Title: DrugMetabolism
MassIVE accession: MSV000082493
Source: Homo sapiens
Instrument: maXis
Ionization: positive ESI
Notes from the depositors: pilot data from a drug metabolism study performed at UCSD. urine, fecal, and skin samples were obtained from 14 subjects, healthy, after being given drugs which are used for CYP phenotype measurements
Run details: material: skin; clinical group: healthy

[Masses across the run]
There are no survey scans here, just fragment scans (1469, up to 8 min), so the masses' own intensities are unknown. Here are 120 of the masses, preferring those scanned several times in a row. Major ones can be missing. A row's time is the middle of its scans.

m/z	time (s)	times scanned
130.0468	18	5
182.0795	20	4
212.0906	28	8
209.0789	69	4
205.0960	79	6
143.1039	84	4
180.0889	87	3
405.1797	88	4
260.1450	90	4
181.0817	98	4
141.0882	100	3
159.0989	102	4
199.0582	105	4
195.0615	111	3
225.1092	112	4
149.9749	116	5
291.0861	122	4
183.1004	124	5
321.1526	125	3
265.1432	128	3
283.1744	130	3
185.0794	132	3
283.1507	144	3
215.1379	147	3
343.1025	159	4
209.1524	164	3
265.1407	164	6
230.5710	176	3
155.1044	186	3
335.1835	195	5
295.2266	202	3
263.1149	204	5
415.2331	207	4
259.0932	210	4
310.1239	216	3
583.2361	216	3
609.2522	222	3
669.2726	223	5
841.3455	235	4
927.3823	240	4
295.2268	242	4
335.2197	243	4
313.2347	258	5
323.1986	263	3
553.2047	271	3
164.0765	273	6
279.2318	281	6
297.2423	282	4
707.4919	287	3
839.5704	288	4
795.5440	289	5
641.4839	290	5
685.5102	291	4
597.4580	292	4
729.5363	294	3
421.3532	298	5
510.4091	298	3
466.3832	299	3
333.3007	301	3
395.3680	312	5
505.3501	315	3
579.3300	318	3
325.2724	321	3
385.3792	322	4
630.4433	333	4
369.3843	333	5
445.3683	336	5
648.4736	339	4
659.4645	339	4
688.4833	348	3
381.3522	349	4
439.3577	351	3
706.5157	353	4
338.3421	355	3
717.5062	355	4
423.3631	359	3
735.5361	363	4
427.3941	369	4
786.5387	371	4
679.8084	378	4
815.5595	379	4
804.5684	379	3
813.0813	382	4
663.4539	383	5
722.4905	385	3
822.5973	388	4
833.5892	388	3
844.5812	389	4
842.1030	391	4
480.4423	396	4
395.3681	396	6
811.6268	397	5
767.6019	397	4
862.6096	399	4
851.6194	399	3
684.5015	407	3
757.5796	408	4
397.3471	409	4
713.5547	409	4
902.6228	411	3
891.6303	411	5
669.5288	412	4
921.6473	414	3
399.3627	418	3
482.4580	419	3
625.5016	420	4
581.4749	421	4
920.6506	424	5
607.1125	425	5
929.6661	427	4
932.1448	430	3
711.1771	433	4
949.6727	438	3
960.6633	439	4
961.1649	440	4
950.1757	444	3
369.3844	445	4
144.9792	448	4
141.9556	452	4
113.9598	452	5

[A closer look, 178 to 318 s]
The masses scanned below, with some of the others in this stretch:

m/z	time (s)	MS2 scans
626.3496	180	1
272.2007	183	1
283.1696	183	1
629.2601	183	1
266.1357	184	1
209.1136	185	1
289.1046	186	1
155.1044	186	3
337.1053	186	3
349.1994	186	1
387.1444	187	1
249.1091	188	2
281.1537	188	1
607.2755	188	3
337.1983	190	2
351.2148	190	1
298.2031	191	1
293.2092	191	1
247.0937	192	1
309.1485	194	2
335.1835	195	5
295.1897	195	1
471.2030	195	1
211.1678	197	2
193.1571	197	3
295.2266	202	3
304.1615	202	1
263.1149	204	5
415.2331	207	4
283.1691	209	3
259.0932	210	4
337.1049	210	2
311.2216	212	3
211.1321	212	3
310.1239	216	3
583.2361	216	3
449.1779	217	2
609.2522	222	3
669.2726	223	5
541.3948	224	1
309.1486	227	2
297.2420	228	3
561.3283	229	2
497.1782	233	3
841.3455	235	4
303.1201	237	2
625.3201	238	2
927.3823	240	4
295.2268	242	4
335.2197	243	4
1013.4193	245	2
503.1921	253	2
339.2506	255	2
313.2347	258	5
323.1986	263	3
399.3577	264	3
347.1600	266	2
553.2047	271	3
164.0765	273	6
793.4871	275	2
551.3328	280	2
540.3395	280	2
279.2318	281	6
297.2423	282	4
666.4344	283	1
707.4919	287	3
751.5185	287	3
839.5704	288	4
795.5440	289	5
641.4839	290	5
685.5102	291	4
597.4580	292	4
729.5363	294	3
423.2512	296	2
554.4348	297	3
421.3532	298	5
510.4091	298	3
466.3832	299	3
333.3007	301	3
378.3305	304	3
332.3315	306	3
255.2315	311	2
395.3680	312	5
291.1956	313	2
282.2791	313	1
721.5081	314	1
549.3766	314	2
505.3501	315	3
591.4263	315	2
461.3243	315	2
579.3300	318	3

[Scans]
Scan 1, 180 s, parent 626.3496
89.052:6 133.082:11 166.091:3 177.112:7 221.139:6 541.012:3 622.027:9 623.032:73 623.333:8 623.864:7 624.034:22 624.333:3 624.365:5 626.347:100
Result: Best ion formula, uncertain: C32H52NO11+. This scan alone may not settle the call. Much of the strong signal is not assigned to this ion.

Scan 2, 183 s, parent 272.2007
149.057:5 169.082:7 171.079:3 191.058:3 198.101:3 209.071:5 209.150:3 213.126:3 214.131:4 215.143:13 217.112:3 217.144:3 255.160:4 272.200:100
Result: [M+H]+ of C18H25NO; best candidate, uncertain: Dextromethorphan, COc1ccc2c(c1)C13CCCCC1C(C2)N(C)CC3.

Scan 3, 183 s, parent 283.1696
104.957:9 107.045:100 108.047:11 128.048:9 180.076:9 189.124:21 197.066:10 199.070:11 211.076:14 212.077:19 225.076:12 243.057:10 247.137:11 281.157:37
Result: Best ion formula, uncertain: C19H23O2+. This scan alone may not settle the call. Much of the strong signal is not assigned to this ion.

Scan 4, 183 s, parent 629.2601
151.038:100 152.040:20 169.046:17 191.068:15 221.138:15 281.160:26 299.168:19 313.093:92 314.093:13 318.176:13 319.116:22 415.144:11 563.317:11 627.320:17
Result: Ion C33H41O12+, likely [M+H]+ of C33H40O12; structure open. This scan alone may not settle the call.
Ranked candidates for C33H40O12 [M+H]+:
- COc1cc(C(=O)OCC2OC(OC(CCc3ccc(O)cc3)CC(O)CCc3ccc(O)cc3)C(O)C(O)C2O)ccc1O (in silico) 0.15
- other 0.85
Assigned peaks:
- 319.116 C17H19O6+
- 313.093 C14H17O8+
- 299.168 C12H27O8+
- 281.160 C12H25O7+
- 221.138 C10H21O5+
- 191.068 C11H11O3+
- 151.038 C8H7O3+

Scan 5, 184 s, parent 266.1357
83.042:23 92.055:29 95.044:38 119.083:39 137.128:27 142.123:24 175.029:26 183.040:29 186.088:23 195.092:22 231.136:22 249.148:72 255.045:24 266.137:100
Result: Best ion formula, uncertain: C12H21NNaO4+. Another ion of the same compound would help confirm this.

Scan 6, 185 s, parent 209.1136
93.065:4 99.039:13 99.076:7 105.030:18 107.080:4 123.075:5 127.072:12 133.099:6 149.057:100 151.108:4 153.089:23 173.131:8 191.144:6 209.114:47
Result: Best ion formula, uncertain: C10H18NaO3+. This scan alone may not settle the call.
Assigned peaks:
- 209.114 C10H18NaO3+ precursor
- 149.057 C7H10NaO2+
- 127.072 C5H12NaO2+
- 105.030 C5H6NaO+

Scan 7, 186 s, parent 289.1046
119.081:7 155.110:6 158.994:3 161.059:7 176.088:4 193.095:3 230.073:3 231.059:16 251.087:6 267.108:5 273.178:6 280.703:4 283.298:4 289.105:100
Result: Best ion formula, uncertain: C14H18NaO5+.

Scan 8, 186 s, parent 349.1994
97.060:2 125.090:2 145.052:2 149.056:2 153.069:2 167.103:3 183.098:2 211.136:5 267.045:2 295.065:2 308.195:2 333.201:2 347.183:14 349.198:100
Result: The ion is C20H29O5+. This scan alone may not settle the call.

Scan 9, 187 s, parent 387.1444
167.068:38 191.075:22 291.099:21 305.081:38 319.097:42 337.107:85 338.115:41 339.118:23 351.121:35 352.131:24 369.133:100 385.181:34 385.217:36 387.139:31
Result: Best ion formula, uncertain: C21H23O7+.
Ranked candidates for C21H22O7 [M+H]+:
- COc1cc(C2Oc3c(OC)cc(C=CC=O)cc3C2CO)cc(OC)c1O 0.15
- other 0.85
Assigned peaks:
- 387.139 C21H23O7+ precursor
- 369.133 C21H21O6+
- 351.121 C21H19O5+
- 339.118 C20H19O5+
- 337.107 C20H17O5+
- 319.097 C20H15O4+
- 305.081 C19H13O4+
- 291.099 C19H15O3+
- 167.068 C9H11O3+

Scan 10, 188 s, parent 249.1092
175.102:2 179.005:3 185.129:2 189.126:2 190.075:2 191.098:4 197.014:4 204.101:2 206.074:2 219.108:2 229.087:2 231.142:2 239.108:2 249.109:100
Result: Best ion formula, uncertain: C12H18NaO4+. Another ion of the same compound would help confirm this.

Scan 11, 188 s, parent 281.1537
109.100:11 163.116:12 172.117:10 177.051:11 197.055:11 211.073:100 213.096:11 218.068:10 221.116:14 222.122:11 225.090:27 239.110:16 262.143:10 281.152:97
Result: Best ion formula, uncertain: C19H21O2+.
Ranked candidates for C19H20O2 [M+H]+:
- 4-O-Methylhonokiol, C=CCc1ccc(O)c(-c2ccc(OC)c(CC=C)c2)c1 0.33
- C=CCc1ccc(O)c(-c2cc(CC=C)c(C)cc2O)c1 0.03
- other 0.64
Assigned peaks:
- 281.152 C19H21O2+ precursor
- 225.090 C15H13O2+
- 211.073 C14H11O2+
- 109.100 C8H13+

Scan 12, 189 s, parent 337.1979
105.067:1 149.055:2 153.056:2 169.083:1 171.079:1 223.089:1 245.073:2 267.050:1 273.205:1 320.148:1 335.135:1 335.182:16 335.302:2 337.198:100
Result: Candidate ion formulas, none certain: C17H30NaO5+ 0.09. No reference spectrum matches.

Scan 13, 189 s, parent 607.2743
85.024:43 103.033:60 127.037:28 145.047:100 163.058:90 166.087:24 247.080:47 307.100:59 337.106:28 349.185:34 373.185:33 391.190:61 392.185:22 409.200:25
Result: The ion is C31H43O12+. This scan alone may not settle the call.

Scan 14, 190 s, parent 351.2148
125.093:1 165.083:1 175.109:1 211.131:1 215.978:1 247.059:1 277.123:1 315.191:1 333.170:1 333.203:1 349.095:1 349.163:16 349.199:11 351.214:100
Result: Best ion formula, uncertain: C20H31O5+. This scan alone may not settle the call.

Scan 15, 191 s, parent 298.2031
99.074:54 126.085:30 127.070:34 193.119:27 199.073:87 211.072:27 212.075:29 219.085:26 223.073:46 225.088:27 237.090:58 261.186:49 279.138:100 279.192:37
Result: Best ion formula, uncertain: C16H28NO4+. This scan alone may not settle the call. Much of the strong signal is not assigned to this ion.

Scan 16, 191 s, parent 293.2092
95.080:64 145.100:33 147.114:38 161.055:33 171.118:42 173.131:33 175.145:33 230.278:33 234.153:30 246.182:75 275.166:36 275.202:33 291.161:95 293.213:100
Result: Best ion formula, uncertain: C18H29O3+. This scan alone may not settle the call.

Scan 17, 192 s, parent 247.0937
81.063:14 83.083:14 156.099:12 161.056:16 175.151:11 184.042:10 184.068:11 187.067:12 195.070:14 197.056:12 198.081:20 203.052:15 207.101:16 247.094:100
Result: Best ion formula, uncertain: C12H16NaO4+. This scan alone may not settle the call.

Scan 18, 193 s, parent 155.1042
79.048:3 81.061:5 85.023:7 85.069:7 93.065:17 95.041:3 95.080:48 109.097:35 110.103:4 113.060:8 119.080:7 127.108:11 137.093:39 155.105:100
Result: Best ion formula, uncertain: C7H16NaO2+. This scan alone may not settle the call.

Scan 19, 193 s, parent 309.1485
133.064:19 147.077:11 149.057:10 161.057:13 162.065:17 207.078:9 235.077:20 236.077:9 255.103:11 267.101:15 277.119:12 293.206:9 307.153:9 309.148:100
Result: Best ion formula, uncertain: C20H21O3+.

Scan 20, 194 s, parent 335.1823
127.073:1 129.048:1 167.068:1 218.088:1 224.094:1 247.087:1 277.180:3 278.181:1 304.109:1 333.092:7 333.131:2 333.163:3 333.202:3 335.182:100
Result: Best ion formula, uncertain: C17H28NaO5+. Another ion of the same compound would help confirm this.

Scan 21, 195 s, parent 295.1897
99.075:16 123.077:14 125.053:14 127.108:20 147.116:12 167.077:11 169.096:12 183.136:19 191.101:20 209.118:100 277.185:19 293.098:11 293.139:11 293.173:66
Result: The ion is C17H27O4+. This scan alone may not settle the call.

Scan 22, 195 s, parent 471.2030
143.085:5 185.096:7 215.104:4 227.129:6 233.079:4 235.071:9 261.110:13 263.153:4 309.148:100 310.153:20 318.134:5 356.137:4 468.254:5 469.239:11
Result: Best ion formula, uncertain: C26H31O8+. This scan alone may not settle the call.
Assigned peaks:
- 309.148 C20H21O3+
- 261.110 C15H17O4+
- 233.079 C13H13O4+
- 227.129 C12H19O4+
- 215.104 C14H15O2+
- 185.096 C13H13O+
- 143.085 C11H11+

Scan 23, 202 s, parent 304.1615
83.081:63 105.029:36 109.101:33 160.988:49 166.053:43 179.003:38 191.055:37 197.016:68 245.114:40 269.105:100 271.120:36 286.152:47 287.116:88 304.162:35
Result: Fragments with one fitting formula: 109.101 C8H13+. Formula: undetermined. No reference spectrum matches.

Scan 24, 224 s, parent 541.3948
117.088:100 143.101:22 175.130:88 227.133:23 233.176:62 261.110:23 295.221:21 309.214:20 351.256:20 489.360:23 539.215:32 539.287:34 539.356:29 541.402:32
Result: Best ion formula, uncertain: C27H57O10+. This scan alone may not settle the call. Much of the strong signal is not assigned to this ion.

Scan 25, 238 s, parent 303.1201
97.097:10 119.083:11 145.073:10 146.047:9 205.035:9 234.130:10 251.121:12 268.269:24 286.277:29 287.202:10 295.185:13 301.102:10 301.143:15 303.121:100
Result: Best ion formula, uncertain: C15H20NaO5+.

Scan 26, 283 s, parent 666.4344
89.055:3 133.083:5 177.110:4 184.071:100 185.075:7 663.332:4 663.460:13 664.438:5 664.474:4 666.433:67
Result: Likely the lipid PC 25:1;O2 (C33H64NO10P, [M+H]+).
Assigned peaks:
- 666.433 C33H65NO10P+ precursor
- 184.071 C5H15NO4P+
- 177.110 C8H17O4+

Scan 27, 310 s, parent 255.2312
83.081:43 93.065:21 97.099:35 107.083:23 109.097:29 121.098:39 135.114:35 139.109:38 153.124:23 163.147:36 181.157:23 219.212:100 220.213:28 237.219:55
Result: The ion is C16H31O2+. Much of the strong signal is not assigned to this ion.

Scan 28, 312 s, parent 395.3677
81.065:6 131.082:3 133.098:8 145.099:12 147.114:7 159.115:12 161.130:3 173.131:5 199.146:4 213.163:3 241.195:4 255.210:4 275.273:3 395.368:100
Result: Best ion formula, uncertain: C29H47+. This scan alone may not settle the call.

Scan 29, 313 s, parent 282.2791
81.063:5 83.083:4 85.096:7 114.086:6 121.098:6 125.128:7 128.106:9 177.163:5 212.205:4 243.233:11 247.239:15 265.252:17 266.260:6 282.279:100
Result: Likely the lipid FA 18:1 amide (C18H35NO, [M+H]+).

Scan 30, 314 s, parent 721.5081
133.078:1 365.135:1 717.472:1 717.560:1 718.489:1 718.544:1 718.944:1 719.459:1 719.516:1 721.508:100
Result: Best ion formula, uncertain: C36H74NaO12+. Another ion of the same compound would help confirm this.

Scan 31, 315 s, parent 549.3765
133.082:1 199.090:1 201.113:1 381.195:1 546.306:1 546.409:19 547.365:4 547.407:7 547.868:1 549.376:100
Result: Best ion formula, uncertain: C32H53O7+. This scan alone may not settle the call.

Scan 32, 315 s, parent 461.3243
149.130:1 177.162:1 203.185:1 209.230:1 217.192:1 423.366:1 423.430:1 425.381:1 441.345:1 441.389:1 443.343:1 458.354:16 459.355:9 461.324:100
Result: Best ion formula, uncertain: C28H45O5+. This scan alone may not settle the call.

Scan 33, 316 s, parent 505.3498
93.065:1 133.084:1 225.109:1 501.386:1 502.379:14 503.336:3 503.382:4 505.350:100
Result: Best ion formula, uncertain: C28H50NaO6+. Another ion of the same compound would help confirm this.

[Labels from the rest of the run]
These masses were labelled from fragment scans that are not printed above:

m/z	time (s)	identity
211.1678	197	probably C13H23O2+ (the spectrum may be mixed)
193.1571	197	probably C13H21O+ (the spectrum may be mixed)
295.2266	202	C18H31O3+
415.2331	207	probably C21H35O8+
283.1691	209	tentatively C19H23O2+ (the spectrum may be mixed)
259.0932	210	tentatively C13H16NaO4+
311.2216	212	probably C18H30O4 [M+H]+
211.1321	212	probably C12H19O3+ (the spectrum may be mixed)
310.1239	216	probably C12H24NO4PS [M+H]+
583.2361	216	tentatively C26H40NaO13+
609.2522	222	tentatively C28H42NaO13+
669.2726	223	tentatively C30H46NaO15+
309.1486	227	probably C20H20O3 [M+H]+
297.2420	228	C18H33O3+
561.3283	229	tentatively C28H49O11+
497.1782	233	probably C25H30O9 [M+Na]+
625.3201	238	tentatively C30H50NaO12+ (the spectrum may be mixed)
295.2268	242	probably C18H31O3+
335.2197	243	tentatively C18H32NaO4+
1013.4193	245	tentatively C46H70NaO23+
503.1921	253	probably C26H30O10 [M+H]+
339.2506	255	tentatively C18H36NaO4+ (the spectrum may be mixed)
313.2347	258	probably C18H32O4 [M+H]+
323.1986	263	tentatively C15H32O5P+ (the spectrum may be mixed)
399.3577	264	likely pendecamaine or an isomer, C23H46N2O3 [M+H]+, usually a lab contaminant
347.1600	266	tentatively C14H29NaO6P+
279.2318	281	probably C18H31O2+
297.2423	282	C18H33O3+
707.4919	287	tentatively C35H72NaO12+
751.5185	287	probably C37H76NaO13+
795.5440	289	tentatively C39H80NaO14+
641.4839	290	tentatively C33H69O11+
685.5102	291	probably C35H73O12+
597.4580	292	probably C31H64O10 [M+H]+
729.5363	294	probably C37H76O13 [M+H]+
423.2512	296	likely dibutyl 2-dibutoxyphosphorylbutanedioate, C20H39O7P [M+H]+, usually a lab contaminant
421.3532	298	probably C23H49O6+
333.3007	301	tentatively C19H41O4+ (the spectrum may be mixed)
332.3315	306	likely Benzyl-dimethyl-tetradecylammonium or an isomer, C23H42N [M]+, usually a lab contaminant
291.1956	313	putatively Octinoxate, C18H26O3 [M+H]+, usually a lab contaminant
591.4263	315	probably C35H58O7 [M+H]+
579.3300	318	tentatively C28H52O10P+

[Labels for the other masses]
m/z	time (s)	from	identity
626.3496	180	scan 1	tentatively C32H52NO11+ (the spectrum may be mixed), in a PEG-type series, so probably a contaminant
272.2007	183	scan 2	tentatively Dextromethorphan, C18H25NO [M+H]+
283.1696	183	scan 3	tentatively C19H23O2+ (the spectrum may be mixed)
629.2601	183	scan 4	probably C33H40O12 [M+H]+
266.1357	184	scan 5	tentatively C12H21NNaO4+
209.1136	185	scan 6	tentatively C10H18NaO3+
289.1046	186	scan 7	tentatively C14H18NaO5+
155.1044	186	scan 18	tentatively C7H16NaO2+
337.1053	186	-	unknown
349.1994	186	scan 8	probably C20H29O5+
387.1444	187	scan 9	tentatively C21H23O7+
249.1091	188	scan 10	tentatively C12H18NaO4+
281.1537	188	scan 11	tentatively C19H21O2+
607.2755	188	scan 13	probably C31H43O12+
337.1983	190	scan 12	unknown
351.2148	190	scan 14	tentatively C20H31O5+
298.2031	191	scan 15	tentatively C16H28NO4+ (the spectrum may be mixed)
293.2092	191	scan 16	tentatively C18H29O3+
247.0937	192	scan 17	tentatively C12H16NaO4+
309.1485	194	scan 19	tentatively C20H21O3+
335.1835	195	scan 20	tentatively C17H28NaO5+
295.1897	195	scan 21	probably C17H27O4+
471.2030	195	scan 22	tentatively C26H31O8+
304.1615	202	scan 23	unknown
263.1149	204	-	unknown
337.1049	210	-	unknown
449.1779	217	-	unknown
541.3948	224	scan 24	tentatively C27H57O10+ (the spectrum may be mixed)
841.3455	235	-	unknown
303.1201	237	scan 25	tentatively C15H20NaO5+
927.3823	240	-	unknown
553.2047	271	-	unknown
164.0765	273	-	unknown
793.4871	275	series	likely a PEG-type polymer or detergent, one of a series 44.026 Da apart in neutral mass
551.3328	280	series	likely a PEG-type polymer or detergent, one of a series 44.026 Da apart in neutral mass
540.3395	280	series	likely a PEG-type polymer or detergent, one of a series 44.026 Da apart in neutral mass
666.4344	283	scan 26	likely PC 25:1;O2, C33H64NO10P [M+H]+
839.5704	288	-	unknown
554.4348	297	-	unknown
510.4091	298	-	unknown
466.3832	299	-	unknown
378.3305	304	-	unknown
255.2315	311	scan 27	probably C16H31O2+ (the spectrum may be mixed)
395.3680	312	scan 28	tentatively C29H47+
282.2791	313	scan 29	likely FA 18:1 amide, C18H35NO [M+H]+, usually a lab contaminant
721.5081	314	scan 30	tentatively C36H74NaO12+
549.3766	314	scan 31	tentatively C32H53O7+
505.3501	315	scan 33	tentatively C28H50NaO6+
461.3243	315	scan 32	tentatively C28H45O5+